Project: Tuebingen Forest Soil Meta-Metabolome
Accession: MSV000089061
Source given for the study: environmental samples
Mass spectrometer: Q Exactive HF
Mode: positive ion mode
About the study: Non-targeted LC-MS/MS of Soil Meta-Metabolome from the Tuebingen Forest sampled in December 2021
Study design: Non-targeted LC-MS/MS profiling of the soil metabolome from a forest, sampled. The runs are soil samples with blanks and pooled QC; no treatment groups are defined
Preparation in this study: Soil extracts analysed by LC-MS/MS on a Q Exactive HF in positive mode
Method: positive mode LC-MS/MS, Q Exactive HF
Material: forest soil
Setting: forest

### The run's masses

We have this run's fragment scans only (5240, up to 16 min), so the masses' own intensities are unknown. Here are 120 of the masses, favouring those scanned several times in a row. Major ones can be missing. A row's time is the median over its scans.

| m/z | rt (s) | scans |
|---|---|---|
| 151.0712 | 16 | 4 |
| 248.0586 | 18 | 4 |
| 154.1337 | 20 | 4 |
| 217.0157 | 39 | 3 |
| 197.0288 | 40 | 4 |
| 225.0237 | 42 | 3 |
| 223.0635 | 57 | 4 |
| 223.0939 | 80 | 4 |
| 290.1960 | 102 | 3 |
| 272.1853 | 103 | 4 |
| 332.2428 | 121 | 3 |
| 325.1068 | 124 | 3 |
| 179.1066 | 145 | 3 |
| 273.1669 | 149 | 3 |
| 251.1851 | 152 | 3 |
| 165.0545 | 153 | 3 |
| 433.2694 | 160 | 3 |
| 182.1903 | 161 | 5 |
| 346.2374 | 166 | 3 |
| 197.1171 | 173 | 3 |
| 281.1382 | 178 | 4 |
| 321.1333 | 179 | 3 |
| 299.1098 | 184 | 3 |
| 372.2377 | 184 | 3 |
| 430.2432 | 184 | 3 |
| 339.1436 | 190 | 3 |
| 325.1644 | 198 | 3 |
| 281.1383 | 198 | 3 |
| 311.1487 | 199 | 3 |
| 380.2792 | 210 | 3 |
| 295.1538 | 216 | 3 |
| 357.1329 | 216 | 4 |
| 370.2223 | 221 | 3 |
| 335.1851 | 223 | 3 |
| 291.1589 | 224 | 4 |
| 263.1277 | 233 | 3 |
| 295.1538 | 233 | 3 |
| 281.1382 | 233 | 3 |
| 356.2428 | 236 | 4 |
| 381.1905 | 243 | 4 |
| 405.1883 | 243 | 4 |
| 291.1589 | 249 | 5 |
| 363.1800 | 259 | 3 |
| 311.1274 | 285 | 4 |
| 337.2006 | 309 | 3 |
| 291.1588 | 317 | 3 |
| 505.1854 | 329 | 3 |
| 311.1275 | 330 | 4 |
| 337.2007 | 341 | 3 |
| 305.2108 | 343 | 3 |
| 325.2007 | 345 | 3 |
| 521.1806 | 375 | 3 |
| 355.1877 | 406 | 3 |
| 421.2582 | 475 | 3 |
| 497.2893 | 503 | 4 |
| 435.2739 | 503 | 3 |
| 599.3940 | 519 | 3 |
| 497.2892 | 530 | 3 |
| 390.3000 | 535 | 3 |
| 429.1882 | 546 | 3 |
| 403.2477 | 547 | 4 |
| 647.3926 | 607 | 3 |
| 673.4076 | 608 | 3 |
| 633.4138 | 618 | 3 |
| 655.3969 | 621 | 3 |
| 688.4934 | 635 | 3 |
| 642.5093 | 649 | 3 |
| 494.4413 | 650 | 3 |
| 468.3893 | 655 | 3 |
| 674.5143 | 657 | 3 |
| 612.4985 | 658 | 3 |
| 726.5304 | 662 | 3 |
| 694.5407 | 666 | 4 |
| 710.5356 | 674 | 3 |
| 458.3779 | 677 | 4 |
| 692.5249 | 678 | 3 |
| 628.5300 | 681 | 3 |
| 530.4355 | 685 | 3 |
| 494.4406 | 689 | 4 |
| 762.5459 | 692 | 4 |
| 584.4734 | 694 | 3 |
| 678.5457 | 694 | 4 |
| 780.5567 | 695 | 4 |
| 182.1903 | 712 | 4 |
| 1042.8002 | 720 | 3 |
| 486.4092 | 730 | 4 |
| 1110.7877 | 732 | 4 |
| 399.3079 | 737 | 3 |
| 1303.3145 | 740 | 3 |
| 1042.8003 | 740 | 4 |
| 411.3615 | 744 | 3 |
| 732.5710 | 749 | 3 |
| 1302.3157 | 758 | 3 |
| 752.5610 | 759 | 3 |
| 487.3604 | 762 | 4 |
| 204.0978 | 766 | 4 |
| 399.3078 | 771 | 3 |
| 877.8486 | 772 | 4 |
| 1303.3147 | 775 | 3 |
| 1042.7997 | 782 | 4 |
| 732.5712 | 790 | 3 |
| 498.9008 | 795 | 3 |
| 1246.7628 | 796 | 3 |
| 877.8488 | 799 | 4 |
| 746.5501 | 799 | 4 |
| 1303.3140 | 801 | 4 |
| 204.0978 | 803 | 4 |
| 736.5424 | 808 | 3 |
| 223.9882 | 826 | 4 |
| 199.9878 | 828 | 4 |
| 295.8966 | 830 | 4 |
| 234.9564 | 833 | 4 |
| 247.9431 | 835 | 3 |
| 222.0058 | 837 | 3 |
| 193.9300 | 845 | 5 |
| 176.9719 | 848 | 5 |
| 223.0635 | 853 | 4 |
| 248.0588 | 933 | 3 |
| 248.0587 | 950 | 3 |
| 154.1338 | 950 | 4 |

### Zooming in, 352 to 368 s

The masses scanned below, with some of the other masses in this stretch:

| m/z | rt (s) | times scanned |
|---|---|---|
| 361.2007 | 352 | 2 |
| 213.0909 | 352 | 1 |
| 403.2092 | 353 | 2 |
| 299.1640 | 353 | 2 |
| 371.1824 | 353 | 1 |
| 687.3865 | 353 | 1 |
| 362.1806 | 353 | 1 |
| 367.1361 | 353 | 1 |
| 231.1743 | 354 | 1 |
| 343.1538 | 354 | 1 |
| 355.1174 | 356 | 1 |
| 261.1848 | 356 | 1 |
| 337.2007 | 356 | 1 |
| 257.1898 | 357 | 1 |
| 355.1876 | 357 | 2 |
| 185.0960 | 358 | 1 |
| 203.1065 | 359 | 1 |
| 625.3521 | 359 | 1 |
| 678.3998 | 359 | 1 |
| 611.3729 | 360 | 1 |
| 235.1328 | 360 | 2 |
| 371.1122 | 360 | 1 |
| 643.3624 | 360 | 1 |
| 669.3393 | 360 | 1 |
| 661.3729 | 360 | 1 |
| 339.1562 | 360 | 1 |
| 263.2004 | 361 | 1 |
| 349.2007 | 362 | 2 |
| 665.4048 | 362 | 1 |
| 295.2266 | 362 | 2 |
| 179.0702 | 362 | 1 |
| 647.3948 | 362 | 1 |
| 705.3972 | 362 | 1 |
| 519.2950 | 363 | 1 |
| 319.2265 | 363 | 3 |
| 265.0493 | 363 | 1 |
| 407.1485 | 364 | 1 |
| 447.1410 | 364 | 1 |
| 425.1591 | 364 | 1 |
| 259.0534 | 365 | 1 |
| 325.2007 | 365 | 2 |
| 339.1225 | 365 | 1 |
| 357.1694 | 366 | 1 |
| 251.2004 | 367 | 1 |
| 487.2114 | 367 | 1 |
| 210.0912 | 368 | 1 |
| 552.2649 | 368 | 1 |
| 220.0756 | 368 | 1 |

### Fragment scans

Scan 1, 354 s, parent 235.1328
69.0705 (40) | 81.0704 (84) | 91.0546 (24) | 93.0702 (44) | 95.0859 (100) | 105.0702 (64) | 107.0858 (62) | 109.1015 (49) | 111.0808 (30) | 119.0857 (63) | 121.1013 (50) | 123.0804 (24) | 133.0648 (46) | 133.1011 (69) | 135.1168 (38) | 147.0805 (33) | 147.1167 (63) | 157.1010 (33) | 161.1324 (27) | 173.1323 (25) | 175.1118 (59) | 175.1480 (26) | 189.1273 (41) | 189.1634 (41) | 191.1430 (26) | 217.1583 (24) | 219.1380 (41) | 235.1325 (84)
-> Ion formula C14H19O3+; adduct and structure open. Confidence 1.00.
Peak assignments: 69.0705 = C5H9+; 81.0704 = C6H9+; 91.0546 = C7H7+; 93.0702 = C7H9+; 95.0859 = C7H11+; 105.0702 = C8H9+; 107.0858 = C8H11+; 109.1015 = C8H13+; 111.0808 = C7H11O+; 119.0857 = C9H11+; 123.0804 = C8H11O+; 133.0648 = C9H9O+; 161.1324 = C12H17+ (loss of C2H2O3); 175.1118 = C12H15O+ (loss of C2H4O2); 189.1273 = C13H17O+ (loss of CH2O2); 191.1430 = C13H19O+ (loss of CO2); 235.1325 = C14H19O3+ precursor

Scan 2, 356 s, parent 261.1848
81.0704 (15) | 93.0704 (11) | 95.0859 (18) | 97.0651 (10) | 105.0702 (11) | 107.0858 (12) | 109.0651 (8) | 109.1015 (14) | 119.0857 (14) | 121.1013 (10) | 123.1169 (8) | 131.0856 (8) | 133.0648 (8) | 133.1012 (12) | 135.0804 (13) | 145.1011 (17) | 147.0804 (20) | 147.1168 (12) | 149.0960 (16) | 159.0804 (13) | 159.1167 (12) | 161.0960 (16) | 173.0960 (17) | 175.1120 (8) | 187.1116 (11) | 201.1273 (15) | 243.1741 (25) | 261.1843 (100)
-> C17H25O2+; most likely C17H24O2 as [M+H]+. No structure assigned. Confidence 0.85.
Peak assignments: 81.0704 = C6H9+; 93.0704 = C7H9+; 95.0859 = C7H11+; 97.0651 = C6H9O+; 105.0702 = C8H9+; 107.0858 = C8H11+; 109.0651 = C7H9O+; 109.1015 = C8H13+; 119.0857 = C9H11+; 123.1169 = C9H15+; 133.0648 = C9H9O+; 135.0804 = C9H11O+; 159.0804 = C11H11O+; 161.0960 = C11H13O+; 173.0960 = C12H13O+ (loss of C5H12O); 175.1120 = C12H15O+ (loss of C5H10O); 187.1116 = C13H15O+ (loss of C4H10O); 201.1273 = C14H17O+ (loss of C3H8O); 243.1741 = C17H23O+ (loss of H2O); 261.1843 = C17H25O2+ precursor

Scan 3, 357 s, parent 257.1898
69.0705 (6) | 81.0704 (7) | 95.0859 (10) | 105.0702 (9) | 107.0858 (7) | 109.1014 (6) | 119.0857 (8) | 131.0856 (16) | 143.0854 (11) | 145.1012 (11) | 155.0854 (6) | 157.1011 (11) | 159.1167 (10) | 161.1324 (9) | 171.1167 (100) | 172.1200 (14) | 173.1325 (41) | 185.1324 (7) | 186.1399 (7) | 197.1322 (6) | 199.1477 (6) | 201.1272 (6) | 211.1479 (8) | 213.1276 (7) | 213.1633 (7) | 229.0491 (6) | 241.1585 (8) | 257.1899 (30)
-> Ion formula C18H25O+; adduct and structure open. Confidence 1.00.
Peak assignments: 69.0705 = C5H9+; 81.0704 = C6H9+; 95.0859 = C7H11+; 105.0702 = C8H9+; 107.0858 = C8H11+; 109.1014 = C8H13+; 119.0857 = C9H11+; 143.0854 = C11H11+; 155.0854 = C12H11+; 161.1324 = C12H17+ (loss of C6H8O); 185.1324 = C14H17+ (loss of C4H8O); 197.1322 = C15H17+ (loss of C3H8O); 199.1477 = C15H19+ (loss of C3H6O); 201.1272 = C14H17O+ (loss of C4H8); 211.1479 = C16H19+ (loss of C2H6O); 213.1276 = C15H17O+ (loss of C3H8); 213.1633 = C16H21+ (loss of C2H4O); 241.1585 = C17H21O+ (loss of CH4); 257.1899 = C18H25O+ precursor

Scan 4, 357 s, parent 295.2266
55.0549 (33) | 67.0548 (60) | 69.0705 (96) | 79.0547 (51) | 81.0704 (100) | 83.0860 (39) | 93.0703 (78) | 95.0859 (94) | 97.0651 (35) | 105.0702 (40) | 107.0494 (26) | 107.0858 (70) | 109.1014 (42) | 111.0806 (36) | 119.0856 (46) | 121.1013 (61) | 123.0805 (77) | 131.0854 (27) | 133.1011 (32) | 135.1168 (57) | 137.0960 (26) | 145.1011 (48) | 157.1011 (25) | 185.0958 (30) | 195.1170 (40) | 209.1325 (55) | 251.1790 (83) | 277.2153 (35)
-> Ion formula C18H31O3+; adduct and structure open. Confidence 1.00.
Peak assignments: 55.0549 = C4H7+; 67.0548 = C5H7+; 69.0705 = C5H9+; 79.0547 = C6H7+; 81.0704 = C6H9+; 83.0860 = C6H11+; 93.0703 = C7H9+; 95.0859 = C7H11+; 97.0651 = C6H9O+; 105.0702 = C8H9+; 107.0494 = C7H7O+; 107.0858 = C8H11+; 109.1014 = C8H13+; 111.0806 = C7H11O+; 119.0856 = C9H11+; 123.0805 = C8H11O+; 137.0960 = C9H13O+

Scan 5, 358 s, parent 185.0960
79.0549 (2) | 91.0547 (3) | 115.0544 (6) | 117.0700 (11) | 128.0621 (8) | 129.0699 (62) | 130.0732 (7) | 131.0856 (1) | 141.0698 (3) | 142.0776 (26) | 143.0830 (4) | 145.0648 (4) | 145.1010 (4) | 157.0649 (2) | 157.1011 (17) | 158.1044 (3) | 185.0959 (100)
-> Ion formula C13H13O+; adduct and structure open. Confidence 1.00.
Peak assignments: 91.0547 = C7H7+ (loss of C6H6O); 115.0544 = C9H7+ (loss of C4H6O); 117.0700 = C9H9+ (loss of C4H4O); 128.0621 = C10H8+•; 129.0699 = C10H9+ (loss of C3H4O); 141.0698 = C11H9+ (loss of C2H4O); 142.0776 = C11H10+•; 145.0648 = C10H9O+ (loss of C3H4); 185.0959 = C13H13O+ precursor

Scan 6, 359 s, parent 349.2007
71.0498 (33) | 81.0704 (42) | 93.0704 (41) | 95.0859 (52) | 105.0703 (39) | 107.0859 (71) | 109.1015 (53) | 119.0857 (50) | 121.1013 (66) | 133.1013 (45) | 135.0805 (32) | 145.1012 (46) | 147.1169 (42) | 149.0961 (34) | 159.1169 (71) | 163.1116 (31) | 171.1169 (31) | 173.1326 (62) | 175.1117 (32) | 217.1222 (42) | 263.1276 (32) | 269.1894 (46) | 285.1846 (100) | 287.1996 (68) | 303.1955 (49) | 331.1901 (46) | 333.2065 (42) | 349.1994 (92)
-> C20H29O5+; most likely C20H28O5 as [M+H]+. No structure assigned. Confidence 0.82.
Peak assignments: 71.0498 = C4H7O+; 81.0704 = C6H9+; 93.0704 = C7H9+; 95.0859 = C7H11+; 105.0703 = C8H9+; 107.0859 = C8H11+; 109.1015 = C8H13+; 119.0857 = C9H11+; 135.0805 = C9H11O+; 163.1116 = C11H15O+; 175.1117 = C12H15O+; 217.1222 = C14H17O2+; 263.1276 = C15H19O4+ (loss of C5H10O); 269.1894 = C19H25O+ (loss of CH4O4); 285.1846 = C19H25O2+ (loss of CH2O2 + H2O); 303.1955 = C19H27O3+ (loss of CH2O2); 331.1901 = C20H27O4+ (loss of H2O); 349.1994 = C20H29O5+ precursor

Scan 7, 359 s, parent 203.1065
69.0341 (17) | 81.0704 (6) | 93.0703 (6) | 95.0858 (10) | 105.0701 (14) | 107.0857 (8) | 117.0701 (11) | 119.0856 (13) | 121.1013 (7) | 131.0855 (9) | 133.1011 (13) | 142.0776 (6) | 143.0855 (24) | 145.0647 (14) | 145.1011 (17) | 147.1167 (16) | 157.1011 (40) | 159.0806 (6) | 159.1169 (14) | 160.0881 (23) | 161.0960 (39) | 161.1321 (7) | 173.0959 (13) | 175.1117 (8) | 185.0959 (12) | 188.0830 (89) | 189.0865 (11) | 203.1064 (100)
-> Ion formula C13H15O2+; adduct and structure open. Confidence 0.96.
Peak assignments: 69.0341 = C4H5O+; 81.0704 = C6H9+; 93.0703 = C7H9+; 95.0858 = C7H11+; 105.0701 = C8H9+ (loss of C5H6O2); 107.0857 = C8H11+ (loss of C5H4O2); 117.0701 = C9H9+ (loss of C4H6O2); 119.0856 = C9H11+ (loss of C4H4O2); 143.0855 = C11H11+ (loss of C2H4O2); 145.0647 = C10H9O+ (loss of C3H6O); 159.0806 = C11H11O+ (loss of C2H4O); 160.0881 = C11H12O+•; 161.0960 = C11H13O+ (loss of C2H2O); 173.0959 = C12H13O+ (loss of CH2O); 175.1117 = C12H15O+ (loss of CO); 185.0959 = C13H13O+ (loss of H2O); 188.0830 = C12H12O2+•; 203.1064 = C13H15O2+ precursor

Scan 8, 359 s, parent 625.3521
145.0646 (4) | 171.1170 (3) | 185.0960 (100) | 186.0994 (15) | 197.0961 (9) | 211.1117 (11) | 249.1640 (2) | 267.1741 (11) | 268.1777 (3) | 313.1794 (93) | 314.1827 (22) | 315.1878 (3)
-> Ion formula C40H49O6+; adduct and structure open. Confidence 0.97.
Peak assignments: 185.0960 = C13H13O+; 197.0961 = C14H13O+; 211.1117 = C15H15O+; 267.1741 = C19H23O+; 313.1794 = C20H25O3+

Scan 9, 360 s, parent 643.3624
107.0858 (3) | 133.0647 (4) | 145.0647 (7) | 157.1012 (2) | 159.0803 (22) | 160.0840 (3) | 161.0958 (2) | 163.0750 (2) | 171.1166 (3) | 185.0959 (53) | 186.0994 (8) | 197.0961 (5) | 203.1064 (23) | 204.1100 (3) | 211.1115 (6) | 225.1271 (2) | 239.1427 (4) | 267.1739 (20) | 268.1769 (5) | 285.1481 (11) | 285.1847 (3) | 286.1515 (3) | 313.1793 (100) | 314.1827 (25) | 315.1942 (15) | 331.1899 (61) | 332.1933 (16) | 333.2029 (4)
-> Ion formula C40H51O7+; adduct and structure open. This ion alone may not settle the call. Confidence 0.94.
Peak assignments: 133.0647 = C9H9O+; 145.0647 = C10H9O+; 159.0803 = C11H11O+; 185.0959 = C13H13O+; 197.0961 = C14H13O+; 203.1064 = C13H15O2+; 211.1115 = C15H15O+; 239.1427 = C17H19O+; 267.1739 = C19H23O+; 285.1481 = C18H21O3+; 313.1793 = C20H25O3+; 331.1899 = C20H27O4+

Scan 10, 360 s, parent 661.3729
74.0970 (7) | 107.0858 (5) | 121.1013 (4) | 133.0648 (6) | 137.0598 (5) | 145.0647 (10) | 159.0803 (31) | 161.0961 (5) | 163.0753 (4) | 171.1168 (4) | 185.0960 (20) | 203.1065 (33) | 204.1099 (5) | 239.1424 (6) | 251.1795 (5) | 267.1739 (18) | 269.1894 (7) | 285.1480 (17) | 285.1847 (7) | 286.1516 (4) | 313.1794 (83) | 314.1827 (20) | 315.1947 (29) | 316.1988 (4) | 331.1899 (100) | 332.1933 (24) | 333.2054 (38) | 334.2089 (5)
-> Ion formula C40H53O8+; adduct and structure open. Confidence 0.97.
Peak assignments: 107.0858 = C8H11+; 133.0648 = C9H9O+; 137.0598 = C8H9O2+; 145.0647 = C10H9O+; 159.0803 = C11H11O+; 161.0961 = C11H13O+; 163.0753 = C10H11O2+; 185.0960 = C13H13O+; 203.1065 = C13H15O2+; 239.1424 = C17H19O+; 251.1795 = C19H23+; 267.1739 = C19H23O+; 269.1894 = C19H25O+; 285.1480 = C18H21O3+; 285.1847 = C19H25O2+; 313.1794 = C20H25O3+; 331.1899 = C20H27O4+

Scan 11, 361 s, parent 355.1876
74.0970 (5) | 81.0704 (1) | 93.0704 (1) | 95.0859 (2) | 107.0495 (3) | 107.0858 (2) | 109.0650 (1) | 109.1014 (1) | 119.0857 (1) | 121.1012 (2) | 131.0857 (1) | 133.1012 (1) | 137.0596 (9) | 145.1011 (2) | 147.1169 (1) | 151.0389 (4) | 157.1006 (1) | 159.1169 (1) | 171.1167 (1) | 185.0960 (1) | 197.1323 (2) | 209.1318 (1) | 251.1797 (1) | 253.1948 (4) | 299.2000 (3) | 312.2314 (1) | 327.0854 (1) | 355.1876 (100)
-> C20H28NaO4+; most likely C20H28O4 as [M+Na]+. No structure assigned. Confidence 0.93.
Peak assignments: 81.0704 = C6H9+; 93.0704 = C7H9+; 95.0859 = C7H11+; 107.0495 = C7H7O+; 107.0858 = C8H11+; 109.0650 = C7H9O+; 109.1014 = C8H13+; 119.0857 = C9H11+; 137.0596 = C8H9O2+; 151.0389 = C8H7O3+; 185.0960 = C13H13O+; 197.1323 = C15H17+; 209.1318 = C16H17+; 251.1797 = C19H23+; 253.1948 = C19H25+; 355.1876 = C20H28NaO4+ precursor

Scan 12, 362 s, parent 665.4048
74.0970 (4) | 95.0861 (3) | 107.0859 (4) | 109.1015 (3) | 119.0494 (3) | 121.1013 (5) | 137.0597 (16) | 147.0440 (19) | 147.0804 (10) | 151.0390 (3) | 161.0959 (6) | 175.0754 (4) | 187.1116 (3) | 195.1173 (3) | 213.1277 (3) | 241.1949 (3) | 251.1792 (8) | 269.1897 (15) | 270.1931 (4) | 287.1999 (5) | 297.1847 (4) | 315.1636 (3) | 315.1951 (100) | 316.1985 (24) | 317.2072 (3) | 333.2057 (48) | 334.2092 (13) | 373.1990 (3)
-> Ion formula C40H57O8+; adduct and structure open. Confidence 0.99. Likely class: Prenol lipids.
Peak assignments: 137.0597 = C8H9O2+; 147.0440 = C9H7O2+; 161.0959 = C11H13O+; 251.1792 = C19H23+; 269.1897 = C19H25O+; 287.1999 = C19H27O2+; 315.1951 = C20H27O3+; 333.2057 = C20H29O4+

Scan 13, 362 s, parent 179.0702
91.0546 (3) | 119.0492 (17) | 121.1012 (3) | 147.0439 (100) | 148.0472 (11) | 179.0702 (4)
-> Ion formula C10H11O3+; adduct and structure open. Confidence 1.00.
Peak assignments: 119.0492 = C8H7O+ (loss of C2H4O2); 147.0439 = C9H7O2+ (loss of CH4O); 179.0702 = C10H11O3+ precursor

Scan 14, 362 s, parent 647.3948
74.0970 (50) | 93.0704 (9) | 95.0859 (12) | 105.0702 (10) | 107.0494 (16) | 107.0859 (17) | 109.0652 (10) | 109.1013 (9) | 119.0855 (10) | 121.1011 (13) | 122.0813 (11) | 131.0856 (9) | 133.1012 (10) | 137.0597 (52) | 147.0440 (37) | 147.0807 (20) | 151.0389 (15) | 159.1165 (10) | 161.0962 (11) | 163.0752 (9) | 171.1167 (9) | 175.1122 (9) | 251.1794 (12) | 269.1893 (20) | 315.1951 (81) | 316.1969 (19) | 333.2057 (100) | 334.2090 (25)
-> Tentative composition C40H55O7+. This ion alone may not settle the call. Confidence 0.55.
Peak assignments: 93.0704 = C7H9+; 95.0859 = C7H11+; 105.0702 = C8H9+; 107.0494 = C7H7O+; 107.0859 = C8H11+; 109.0652 = C7H9O+; 109.1013 = C8H13+; 119.0855 = C9H11+; 137.0597 = C8H9O2+; 147.0440 = C9H7O2+; 151.0389 = C8H7O3+; 161.0962 = C11H13O+; 163.0752 = C10H11O2+; 175.1122 = C12H15O+; 251.1794 = C19H23+; 269.1893 = C19H25O+; 315.1951 = C20H27O3+; 333.2057 = C20H29O4+

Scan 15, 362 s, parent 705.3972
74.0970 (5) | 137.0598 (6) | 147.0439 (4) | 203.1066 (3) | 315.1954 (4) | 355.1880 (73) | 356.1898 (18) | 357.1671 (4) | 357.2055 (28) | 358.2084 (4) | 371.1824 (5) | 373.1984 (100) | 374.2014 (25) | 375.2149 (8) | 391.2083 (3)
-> Tentative composition C40H58NaO9+. This ion alone may not settle the call. Confidence 0.63.
Peak assignments: 137.0598 = C8H9O2+; 147.0439 = C9H7O2+; 315.1954 = C20H27O3+; 355.1880 = C20H28NaO4+; 357.2055 = C22H29O4+; 371.1824 = C20H28NaO5+; 373.1984 = C20H30NaO5+; 375.2149 = C20H32NaO5+

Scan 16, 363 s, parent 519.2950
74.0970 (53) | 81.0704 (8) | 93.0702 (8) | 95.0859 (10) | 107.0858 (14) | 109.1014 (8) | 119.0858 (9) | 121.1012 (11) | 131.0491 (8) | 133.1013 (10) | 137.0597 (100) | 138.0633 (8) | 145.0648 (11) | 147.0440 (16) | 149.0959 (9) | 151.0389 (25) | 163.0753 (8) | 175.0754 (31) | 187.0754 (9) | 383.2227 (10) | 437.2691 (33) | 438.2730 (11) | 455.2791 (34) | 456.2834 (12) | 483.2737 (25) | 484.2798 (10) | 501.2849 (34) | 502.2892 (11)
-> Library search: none. Formula: undetermined. Neutral losses: H2O to 501.2849, 2 H2O to 483.2737, CH2O2 + H2O to 455.2791. Fragments with one fitting formula: 151.0389 C8H7O3+, 119.0858 C9H11+, 109.1014 C8H13+, 107.0858 C8H11+, 95.0859 C7H11+, 93.0702 C7H9+, 81.0704 C6H9+.

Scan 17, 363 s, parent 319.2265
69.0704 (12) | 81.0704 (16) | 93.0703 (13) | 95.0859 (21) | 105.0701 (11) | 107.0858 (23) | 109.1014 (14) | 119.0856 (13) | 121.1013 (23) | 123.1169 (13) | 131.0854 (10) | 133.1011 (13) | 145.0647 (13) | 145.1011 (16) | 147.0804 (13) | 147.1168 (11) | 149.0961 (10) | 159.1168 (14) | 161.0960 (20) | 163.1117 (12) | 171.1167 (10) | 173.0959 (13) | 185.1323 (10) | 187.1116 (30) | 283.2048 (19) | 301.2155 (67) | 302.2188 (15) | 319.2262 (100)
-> C20H31O3+; most likely C20H30O3 as [M+H]+. No structure assigned. Confidence 0.72.
Peak assignments: 69.0704 = C5H9+; 81.0704 = C6H9+; 93.0703 = C7H9+; 95.0859 = C7H11+; 105.0701 = C8H9+; 107.0858 = C8H11+; 109.1014 = C8H13+; 119.0856 = C9H11+; 123.1169 = C9H15+; 145.0647 = C10H9O+; 161.0960 = C11H13O+; 163.1117 = C11H15O+; 173.0959 = C12H13O+; 185.1323 = C14H17+; 187.1116 = C13H15O+; 301.2155 = C20H29O2+ (loss of H2O); 319.2262 = C20H31O3+ precursor

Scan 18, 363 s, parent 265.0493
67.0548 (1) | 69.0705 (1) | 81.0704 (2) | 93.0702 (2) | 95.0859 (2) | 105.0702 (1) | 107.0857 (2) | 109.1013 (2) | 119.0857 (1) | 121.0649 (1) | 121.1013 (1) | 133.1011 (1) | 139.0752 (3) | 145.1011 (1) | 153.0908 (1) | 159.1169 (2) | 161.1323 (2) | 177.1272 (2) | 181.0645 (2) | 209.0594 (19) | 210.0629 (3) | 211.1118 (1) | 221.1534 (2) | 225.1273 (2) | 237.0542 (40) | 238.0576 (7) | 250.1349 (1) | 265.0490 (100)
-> C16H9O4+; most likely C16H8O4 as [M+H]+. No structure assigned. Confidence 0.83.
Peak assignments: 181.0645 = C13H9O+ (loss of C3O3); 209.0594 = C14H9O2+ (loss of C2O2); 237.0542 = C15H9O3+ (loss of CO); 265.0490 = C16H9O4+ precursor

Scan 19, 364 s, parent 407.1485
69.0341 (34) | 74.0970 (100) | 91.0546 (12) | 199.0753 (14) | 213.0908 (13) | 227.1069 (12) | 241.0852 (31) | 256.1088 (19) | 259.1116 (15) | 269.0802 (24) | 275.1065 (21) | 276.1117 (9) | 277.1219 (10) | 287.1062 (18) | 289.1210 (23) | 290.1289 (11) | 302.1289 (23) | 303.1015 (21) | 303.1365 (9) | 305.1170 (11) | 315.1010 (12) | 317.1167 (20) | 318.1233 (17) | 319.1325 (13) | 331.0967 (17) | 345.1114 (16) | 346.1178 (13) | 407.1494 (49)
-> Likely metal adduct ion. Confidence 0.55.

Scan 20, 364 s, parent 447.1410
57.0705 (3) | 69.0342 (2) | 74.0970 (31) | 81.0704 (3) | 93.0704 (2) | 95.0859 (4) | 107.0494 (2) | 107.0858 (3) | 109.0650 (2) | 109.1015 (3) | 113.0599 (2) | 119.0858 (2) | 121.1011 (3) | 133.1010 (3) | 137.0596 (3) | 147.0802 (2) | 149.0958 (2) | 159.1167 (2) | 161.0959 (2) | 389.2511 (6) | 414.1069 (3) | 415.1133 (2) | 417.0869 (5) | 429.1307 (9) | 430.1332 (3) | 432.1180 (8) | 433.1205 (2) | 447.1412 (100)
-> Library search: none. Formula: undetermined. Neutral losses: H2O to 429.1307. Fragments with one fitting formula: 161.0959 C11H13O+, 119.0858 C9H11+, 113.0599 C6H9O2+, 109.1015 C8H13+, 109.0650 C7H9O+, 107.0858 C8H11+, 107.0494 C7H7O+, 95.0859 C7H11+, 93.0704 C7H9+, 81.0704 C6H9+.

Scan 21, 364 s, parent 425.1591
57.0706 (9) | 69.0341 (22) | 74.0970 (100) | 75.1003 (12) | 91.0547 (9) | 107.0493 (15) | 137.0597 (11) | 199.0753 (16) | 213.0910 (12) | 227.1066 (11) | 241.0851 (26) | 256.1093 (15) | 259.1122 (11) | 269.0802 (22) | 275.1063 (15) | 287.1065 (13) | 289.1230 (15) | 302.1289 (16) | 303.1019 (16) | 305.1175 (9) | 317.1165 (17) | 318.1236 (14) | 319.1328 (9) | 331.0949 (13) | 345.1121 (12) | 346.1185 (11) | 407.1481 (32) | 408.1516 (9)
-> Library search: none. Formula: undetermined. Neutral losses: H2O to 407.1481. Fragments with one fitting formula: 107.0493 C7H7O+, 91.0547 C7H7+.

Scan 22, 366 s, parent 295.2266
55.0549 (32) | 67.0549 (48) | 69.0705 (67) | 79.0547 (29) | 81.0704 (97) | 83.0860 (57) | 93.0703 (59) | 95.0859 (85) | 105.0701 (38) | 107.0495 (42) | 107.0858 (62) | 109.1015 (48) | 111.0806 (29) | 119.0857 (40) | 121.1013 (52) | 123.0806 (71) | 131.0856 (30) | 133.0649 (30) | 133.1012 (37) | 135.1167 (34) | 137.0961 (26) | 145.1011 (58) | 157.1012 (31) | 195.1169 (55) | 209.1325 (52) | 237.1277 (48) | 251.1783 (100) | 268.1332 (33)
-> Ion formula C18H31O3+; adduct and structure open. Confidence 1.00.
Peak assignments: 55.0549 = C4H7+; 67.0549 = C5H7+; 69.0705 = C5H9+; 79.0547 = C6H7+; 81.0704 = C6H9+; 83.0860 = C6H11+; 93.0703 = C7H9+; 95.0859 = C7H11+; 105.0701 = C8H9+; 107.0495 = C7H7O+; 107.0858 = C8H11+; 109.1015 = C8H13+; 111.0806 = C7H11O+; 119.0857 = C9H11+; 123.0806 = C8H11O+; 133.0649 = C9H9O+; 137.0961 = C9H13O+

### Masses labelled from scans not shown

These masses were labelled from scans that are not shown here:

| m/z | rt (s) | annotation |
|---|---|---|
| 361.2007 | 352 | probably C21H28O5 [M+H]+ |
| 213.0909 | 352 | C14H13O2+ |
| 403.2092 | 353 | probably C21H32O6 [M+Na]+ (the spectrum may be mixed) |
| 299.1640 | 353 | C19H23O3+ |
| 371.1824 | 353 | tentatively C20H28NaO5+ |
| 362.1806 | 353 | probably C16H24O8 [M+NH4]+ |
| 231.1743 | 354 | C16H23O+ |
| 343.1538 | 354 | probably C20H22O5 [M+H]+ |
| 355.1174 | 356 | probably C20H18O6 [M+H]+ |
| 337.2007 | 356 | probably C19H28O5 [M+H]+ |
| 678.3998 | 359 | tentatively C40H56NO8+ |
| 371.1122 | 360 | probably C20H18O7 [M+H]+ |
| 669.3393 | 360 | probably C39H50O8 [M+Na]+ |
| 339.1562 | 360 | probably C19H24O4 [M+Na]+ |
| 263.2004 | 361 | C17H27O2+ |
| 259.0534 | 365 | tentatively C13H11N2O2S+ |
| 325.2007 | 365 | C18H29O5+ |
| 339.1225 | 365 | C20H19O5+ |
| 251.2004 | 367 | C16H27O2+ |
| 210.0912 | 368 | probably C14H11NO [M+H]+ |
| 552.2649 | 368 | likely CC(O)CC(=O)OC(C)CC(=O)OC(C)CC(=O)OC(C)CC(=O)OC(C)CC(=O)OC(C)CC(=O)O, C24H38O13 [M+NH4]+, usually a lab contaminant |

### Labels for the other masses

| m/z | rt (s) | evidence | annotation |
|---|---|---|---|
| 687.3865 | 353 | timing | probably [2M+Na]+ of the molecule that gives 355.1876 (C20H28O4) |
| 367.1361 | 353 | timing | probably [M+Na]+ of the molecule that gives 362.1806 (C16H24O8) |
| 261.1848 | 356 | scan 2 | probably C17H24O2 [M+H]+ |
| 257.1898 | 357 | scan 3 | C18H25O+ |
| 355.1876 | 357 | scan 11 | probably C20H28O4 [M+Na]+ |
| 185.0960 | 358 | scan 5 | C13H13O+ |
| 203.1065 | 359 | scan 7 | C13H15O2+ |
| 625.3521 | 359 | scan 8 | C40H49O6+ |
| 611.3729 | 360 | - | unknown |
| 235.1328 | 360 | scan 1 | C14H19O3+ |
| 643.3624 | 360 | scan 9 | probably C40H51O7+ |
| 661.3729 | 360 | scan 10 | C40H53O8+ |
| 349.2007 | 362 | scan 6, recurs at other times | probably C20H28O5 [M+H]+ (perhaps background, or a peak's tail) |
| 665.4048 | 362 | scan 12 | C40H57O8+ |
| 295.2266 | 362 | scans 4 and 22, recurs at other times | C18H31O3+ (perhaps background, or a peak's tail) |
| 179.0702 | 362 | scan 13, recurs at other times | C10H11O3+ (perhaps background, or a peak's tail) |
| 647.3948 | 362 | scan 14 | tentatively C40H55O7+ |
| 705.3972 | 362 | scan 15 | tentatively C40H58NaO9+ |
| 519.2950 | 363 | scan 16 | unknown |
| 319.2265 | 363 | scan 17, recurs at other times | probably C20H30O3 [M+H]+ (perhaps background, or a peak's tail) |
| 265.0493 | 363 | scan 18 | probably C16H8O4 [M+H]+ |
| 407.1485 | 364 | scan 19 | probably a metal adduct ion |
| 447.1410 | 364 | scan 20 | unknown |
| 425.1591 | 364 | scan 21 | unknown |
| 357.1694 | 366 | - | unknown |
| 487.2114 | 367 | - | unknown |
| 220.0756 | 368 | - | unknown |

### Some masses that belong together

- At 353 s, 2 masses probably come from one molecule, C16H24O8: 362.1806 [M+NH4]+ and 367.1361 [M+Na]+.
- At 357 s, 2 masses probably come from one molecule, C20H28O4: 355.1876 [M+Na]+ and 687.3865 [2M+Na]+.